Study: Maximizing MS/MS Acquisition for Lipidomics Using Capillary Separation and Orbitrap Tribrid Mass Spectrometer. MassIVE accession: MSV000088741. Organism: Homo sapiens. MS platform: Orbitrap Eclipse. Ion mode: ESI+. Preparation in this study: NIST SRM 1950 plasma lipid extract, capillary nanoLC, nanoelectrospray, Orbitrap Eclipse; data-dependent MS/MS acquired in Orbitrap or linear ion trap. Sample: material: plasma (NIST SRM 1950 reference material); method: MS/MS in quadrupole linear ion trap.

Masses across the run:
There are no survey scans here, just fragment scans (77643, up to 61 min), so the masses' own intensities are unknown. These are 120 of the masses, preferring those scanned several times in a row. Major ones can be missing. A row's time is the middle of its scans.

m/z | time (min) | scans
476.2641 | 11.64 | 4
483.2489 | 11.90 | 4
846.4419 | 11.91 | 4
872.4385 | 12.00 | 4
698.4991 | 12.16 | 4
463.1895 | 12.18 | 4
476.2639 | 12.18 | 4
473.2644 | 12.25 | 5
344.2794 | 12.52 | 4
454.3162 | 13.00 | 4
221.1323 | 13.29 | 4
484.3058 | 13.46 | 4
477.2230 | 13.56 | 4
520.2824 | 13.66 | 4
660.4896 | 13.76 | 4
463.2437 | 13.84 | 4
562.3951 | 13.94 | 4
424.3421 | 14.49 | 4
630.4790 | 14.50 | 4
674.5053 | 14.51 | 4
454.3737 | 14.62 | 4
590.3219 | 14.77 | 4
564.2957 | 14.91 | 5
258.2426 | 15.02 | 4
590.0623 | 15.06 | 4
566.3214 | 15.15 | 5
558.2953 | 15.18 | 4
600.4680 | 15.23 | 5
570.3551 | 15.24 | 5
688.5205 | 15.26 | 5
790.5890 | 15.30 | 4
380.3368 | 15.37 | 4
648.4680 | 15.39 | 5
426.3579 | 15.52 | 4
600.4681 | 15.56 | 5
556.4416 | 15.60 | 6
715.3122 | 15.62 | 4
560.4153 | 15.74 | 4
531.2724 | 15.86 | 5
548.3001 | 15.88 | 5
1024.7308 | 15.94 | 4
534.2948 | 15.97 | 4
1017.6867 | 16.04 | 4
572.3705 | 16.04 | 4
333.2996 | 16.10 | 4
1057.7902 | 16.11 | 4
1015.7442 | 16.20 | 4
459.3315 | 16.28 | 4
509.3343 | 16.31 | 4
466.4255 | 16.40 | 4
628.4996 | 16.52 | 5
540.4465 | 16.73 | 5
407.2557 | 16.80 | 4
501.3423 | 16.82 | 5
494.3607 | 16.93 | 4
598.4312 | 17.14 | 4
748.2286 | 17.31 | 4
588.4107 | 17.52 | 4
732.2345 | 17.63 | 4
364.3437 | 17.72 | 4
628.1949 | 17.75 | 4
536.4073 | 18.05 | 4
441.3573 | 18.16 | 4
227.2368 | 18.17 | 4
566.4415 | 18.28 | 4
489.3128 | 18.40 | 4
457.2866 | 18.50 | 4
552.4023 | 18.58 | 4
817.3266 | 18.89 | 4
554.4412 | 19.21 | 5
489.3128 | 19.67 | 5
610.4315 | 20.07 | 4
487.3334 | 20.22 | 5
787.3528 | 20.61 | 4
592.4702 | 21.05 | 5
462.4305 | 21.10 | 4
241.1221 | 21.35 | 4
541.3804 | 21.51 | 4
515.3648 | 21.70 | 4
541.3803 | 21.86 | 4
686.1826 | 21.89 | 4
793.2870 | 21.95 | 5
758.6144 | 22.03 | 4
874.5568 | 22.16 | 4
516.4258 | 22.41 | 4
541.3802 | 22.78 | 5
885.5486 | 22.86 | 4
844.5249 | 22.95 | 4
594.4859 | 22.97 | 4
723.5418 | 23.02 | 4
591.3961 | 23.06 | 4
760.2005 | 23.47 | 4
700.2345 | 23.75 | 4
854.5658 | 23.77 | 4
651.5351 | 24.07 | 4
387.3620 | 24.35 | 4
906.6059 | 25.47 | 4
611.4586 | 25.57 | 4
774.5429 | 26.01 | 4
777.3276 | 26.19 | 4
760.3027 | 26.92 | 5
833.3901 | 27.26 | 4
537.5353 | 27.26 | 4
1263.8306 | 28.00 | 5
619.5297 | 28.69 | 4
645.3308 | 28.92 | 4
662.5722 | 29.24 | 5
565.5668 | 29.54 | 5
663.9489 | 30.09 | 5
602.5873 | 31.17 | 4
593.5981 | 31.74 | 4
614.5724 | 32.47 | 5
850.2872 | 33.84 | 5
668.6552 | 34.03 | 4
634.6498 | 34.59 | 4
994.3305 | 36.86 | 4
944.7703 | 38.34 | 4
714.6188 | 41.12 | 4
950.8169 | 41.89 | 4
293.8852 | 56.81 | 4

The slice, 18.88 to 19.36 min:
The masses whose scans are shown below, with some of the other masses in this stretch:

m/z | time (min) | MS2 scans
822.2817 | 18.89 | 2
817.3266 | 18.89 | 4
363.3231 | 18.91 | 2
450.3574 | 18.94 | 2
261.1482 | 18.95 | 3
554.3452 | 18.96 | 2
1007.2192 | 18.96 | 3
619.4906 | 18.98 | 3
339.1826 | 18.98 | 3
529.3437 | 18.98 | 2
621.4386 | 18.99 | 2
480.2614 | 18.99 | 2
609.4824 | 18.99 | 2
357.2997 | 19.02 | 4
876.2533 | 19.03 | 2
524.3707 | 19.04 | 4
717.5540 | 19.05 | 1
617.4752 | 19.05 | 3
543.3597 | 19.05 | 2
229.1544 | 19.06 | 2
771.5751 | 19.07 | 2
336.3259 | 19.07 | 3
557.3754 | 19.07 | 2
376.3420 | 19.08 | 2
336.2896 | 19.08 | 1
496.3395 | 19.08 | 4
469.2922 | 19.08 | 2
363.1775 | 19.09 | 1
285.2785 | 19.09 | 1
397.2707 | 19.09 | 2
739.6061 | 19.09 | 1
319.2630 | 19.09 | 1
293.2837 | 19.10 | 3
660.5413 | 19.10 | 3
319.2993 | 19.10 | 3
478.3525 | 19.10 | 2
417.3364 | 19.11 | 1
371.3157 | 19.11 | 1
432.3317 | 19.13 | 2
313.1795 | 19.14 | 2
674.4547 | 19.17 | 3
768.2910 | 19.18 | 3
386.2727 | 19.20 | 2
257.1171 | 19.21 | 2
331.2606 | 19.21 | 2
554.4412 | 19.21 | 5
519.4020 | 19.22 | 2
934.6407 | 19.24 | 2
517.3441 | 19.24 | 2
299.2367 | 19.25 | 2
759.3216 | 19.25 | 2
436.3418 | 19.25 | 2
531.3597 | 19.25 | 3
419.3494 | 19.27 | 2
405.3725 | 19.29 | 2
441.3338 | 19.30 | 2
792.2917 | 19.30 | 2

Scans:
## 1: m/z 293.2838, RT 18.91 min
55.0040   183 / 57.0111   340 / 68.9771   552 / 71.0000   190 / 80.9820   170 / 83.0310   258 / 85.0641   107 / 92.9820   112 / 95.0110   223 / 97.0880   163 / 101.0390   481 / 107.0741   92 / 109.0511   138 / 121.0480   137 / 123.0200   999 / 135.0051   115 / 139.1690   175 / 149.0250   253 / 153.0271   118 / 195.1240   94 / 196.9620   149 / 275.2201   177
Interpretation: Tentative composition C20H37O+. Another ion of the same compound would help confirm this. Some main peaks are unassigned, so the spectrum may be mixed.

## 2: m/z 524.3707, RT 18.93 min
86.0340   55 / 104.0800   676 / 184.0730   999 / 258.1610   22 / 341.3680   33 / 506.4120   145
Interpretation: Composition C26H55NO7P+; not identified further. Estimated probability 0.98. Class: Glycerophospholipids. This scan alone may not settle the call.
Peak formulas, by exact mass: 184.0730 = C5H15NO4P+

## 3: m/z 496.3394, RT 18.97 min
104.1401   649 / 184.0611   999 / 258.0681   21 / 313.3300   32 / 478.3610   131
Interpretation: Tentative composition C24H51NO7P+. This scan alone may not settle the call.

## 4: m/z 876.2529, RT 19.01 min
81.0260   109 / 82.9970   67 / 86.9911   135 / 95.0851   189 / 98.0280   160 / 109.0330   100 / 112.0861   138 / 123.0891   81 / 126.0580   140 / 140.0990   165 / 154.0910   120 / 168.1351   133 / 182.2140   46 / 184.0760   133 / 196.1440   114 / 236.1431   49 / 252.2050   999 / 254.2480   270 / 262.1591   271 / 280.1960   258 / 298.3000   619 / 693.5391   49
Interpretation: No annotation.

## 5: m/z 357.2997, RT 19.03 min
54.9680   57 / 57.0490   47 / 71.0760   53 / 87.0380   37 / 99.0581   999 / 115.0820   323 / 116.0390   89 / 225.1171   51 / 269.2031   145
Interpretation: Composition C21H41O4+; not identified further. This scan alone may not settle the call. Some main peaks are unassigned, so the spectrum may be mixed.

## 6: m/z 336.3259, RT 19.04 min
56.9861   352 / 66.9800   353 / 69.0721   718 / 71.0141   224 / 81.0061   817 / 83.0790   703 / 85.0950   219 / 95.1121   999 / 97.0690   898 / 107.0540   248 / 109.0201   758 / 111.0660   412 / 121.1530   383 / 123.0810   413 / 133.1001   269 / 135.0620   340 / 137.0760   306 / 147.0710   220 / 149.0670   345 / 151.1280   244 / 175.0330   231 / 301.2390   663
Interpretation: Composition C22H42NO+; not identified further. This scan alone may not settle the call. Some main peaks are unassigned, so the spectrum may be mixed.

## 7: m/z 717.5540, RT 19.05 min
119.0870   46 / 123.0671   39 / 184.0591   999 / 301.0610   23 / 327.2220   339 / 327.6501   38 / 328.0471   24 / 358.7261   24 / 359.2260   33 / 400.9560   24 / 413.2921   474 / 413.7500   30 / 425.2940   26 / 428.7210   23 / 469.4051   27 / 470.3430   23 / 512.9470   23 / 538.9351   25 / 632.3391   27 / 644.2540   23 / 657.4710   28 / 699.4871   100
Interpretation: Tentatively the lipid SM 34:2;O3 (C39H77N2O7P, [M+H]+). This scan alone may not settle the call. Estimated probability 0.69.
Peak formulas, by exact mass: 184.0591 = C8H10NO4+; 413.2921 = C22H42N2O3P+

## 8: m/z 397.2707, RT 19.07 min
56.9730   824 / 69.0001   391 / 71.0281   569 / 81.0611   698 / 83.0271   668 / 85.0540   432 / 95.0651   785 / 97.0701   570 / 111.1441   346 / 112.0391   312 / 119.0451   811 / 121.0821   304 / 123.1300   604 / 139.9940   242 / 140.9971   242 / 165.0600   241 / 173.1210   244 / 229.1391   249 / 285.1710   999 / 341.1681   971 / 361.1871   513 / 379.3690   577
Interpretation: No annotation.

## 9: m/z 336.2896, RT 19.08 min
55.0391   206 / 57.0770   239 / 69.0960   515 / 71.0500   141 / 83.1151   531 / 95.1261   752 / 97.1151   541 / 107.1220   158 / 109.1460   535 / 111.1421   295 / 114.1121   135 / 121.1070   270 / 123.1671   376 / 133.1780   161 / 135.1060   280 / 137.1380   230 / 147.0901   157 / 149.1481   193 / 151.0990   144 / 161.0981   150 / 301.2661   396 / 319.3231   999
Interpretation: Tentative composition C21H38NO2+. Some main peaks are unassigned, so the spectrum may be mixed.

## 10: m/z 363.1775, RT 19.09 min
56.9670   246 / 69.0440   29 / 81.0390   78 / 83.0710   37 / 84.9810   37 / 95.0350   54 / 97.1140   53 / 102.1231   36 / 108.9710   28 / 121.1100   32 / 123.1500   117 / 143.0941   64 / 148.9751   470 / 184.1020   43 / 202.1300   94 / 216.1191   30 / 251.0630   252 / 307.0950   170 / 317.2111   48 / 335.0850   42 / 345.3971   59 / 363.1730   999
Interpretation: Unknown.

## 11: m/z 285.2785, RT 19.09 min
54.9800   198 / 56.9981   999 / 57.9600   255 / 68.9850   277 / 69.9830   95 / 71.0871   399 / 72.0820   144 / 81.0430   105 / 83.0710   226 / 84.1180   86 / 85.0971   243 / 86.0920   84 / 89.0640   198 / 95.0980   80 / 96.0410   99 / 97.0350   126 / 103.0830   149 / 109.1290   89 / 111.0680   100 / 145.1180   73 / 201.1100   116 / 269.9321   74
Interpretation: Composition C18H37O2+; not identified further. This scan alone may not settle the call. Some main peaks are unassigned, so the spectrum may be mixed.

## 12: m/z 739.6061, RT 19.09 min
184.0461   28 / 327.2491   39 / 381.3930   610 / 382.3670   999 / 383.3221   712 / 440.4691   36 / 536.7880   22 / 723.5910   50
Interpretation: Composition C42H84NaO8+; not identified further. This scan alone may not settle the call. Some main peaks are unassigned, so the spectrum may be mixed.

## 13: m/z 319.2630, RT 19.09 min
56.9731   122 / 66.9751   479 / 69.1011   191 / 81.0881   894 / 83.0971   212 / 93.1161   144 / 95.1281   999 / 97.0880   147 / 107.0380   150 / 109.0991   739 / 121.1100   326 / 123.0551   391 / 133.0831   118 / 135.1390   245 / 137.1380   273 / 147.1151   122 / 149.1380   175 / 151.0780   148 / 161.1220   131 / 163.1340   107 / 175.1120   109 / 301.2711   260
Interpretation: Tentative composition C21H35O2+. Another ion of the same compound would help confirm this. Some main peaks are unassigned, so the spectrum may be mixed.

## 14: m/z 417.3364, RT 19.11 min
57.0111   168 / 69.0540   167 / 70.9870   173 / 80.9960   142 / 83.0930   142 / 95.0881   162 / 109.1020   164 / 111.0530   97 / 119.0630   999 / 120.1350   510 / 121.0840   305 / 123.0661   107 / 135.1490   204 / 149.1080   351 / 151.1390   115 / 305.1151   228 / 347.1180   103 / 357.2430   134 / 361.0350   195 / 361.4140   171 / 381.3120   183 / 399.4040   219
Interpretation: Tentative composition C27H45O3+. Some main peaks are unassigned, so the spectrum may be mixed.

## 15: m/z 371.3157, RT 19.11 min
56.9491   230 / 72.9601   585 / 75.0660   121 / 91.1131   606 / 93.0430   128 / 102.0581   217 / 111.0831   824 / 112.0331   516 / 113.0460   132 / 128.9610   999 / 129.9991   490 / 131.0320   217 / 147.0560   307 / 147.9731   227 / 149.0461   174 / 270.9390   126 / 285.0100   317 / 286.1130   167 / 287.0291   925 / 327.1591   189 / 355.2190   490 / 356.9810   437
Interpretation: Composition C22H43O4+; not identified further. This scan alone may not settle the call. Some main peaks are unassigned, so the spectrum may be mixed.

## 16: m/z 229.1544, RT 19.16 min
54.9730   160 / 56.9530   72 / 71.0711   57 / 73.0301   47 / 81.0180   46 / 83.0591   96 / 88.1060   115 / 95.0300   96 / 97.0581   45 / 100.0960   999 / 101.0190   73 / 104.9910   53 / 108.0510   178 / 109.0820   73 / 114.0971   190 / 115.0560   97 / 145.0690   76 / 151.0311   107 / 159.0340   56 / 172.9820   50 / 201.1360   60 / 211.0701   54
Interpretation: Tentative composition C11H21N2O3+. This scan alone may not settle the call.

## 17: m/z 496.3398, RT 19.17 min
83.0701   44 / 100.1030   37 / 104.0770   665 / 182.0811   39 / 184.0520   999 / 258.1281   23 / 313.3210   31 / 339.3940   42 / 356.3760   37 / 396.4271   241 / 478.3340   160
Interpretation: Composition C24H51NO7P+; not identified further.

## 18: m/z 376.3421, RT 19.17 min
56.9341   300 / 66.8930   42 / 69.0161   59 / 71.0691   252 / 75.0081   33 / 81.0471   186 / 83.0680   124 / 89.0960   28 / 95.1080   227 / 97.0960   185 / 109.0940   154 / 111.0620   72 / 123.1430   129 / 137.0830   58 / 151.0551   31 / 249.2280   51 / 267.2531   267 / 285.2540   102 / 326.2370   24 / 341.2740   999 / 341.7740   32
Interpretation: Composition C21H46NO4+; not identified further. This scan alone may not settle the call. Some main peaks are unassigned, so the spectrum may be mixed.

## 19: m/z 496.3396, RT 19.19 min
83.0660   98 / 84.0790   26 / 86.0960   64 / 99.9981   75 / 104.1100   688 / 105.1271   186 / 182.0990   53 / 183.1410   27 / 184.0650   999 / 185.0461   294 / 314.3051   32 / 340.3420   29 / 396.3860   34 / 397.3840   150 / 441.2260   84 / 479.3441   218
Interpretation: Composition C24H51NO7P+; not identified further.

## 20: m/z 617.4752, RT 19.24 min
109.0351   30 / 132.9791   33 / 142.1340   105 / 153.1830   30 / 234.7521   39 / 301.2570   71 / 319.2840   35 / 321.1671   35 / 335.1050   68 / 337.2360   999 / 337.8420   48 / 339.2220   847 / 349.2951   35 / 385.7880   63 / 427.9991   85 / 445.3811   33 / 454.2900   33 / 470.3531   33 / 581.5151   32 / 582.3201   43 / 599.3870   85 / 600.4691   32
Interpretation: Tentative composition C36H66NaO6+. Estimated probability 0.64.
Peak formulas, by exact mass: 337.2360 = C20H33O4+

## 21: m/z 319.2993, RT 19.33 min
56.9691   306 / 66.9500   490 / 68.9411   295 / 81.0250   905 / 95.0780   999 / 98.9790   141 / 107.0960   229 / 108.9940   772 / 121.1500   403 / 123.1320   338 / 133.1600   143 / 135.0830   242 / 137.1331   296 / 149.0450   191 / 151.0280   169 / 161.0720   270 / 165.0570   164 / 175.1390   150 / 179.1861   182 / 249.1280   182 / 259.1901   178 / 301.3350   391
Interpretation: No annotation.

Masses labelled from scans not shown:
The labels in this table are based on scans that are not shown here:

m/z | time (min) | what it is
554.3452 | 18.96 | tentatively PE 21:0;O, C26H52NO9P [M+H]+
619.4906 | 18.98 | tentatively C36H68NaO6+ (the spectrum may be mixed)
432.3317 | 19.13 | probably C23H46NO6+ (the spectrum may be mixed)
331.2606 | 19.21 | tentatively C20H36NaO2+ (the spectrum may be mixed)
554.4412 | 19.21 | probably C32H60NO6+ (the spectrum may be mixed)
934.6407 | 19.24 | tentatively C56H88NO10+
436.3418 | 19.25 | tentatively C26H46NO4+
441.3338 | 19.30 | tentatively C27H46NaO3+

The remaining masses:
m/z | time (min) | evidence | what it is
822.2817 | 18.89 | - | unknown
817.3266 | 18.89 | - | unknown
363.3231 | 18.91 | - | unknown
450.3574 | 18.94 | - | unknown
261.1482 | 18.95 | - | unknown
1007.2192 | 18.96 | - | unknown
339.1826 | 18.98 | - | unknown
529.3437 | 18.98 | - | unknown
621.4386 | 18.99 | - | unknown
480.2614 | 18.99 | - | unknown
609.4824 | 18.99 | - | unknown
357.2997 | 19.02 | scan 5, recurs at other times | probably C21H41O4+ (the spectrum may be mixed) (perhaps background, or a peak's tail)
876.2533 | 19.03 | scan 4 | unknown
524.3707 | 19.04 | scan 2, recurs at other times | probably C26H55NO7P+ (perhaps background, or a peak's tail)
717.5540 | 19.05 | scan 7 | tentatively SM 34:2;O3, C39H77N2O7P [M+H]+
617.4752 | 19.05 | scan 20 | tentatively C36H66NaO6+
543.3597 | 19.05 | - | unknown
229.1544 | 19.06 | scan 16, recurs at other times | tentatively C11H21N2O3+ (perhaps background, or a peak's tail)
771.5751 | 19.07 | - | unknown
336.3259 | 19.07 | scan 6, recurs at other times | probably C22H42NO+ (the spectrum may be mixed) (perhaps background, or a peak's tail)
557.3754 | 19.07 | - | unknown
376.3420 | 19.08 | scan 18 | probably C21H46NO4+ (the spectrum may be mixed)
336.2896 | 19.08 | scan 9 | tentatively C21H38NO2+ (the spectrum may be mixed)
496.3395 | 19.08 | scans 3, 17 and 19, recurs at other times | tentatively C24H51NO7P+ (perhaps background, or a peak's tail)
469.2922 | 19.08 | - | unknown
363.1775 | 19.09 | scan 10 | unknown
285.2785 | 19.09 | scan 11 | probably C18H37O2+ (the spectrum may be mixed)
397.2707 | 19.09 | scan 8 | unknown
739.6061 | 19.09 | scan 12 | probably C42H84NaO8+ (the spectrum may be mixed)
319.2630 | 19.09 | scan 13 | tentatively C21H35O2+ (the spectrum may be mixed)
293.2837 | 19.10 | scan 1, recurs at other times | tentatively C20H37O+ (the spectrum may be mixed) (perhaps background, or a peak's tail)
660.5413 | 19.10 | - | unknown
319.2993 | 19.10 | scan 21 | unknown
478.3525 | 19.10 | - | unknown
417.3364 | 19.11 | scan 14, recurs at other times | tentatively C27H45O3+ (the spectrum may be mixed) (perhaps background, or a peak's tail)
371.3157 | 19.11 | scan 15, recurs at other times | probably C22H43O4+ (the spectrum may be mixed) (perhaps background, or a peak's tail)
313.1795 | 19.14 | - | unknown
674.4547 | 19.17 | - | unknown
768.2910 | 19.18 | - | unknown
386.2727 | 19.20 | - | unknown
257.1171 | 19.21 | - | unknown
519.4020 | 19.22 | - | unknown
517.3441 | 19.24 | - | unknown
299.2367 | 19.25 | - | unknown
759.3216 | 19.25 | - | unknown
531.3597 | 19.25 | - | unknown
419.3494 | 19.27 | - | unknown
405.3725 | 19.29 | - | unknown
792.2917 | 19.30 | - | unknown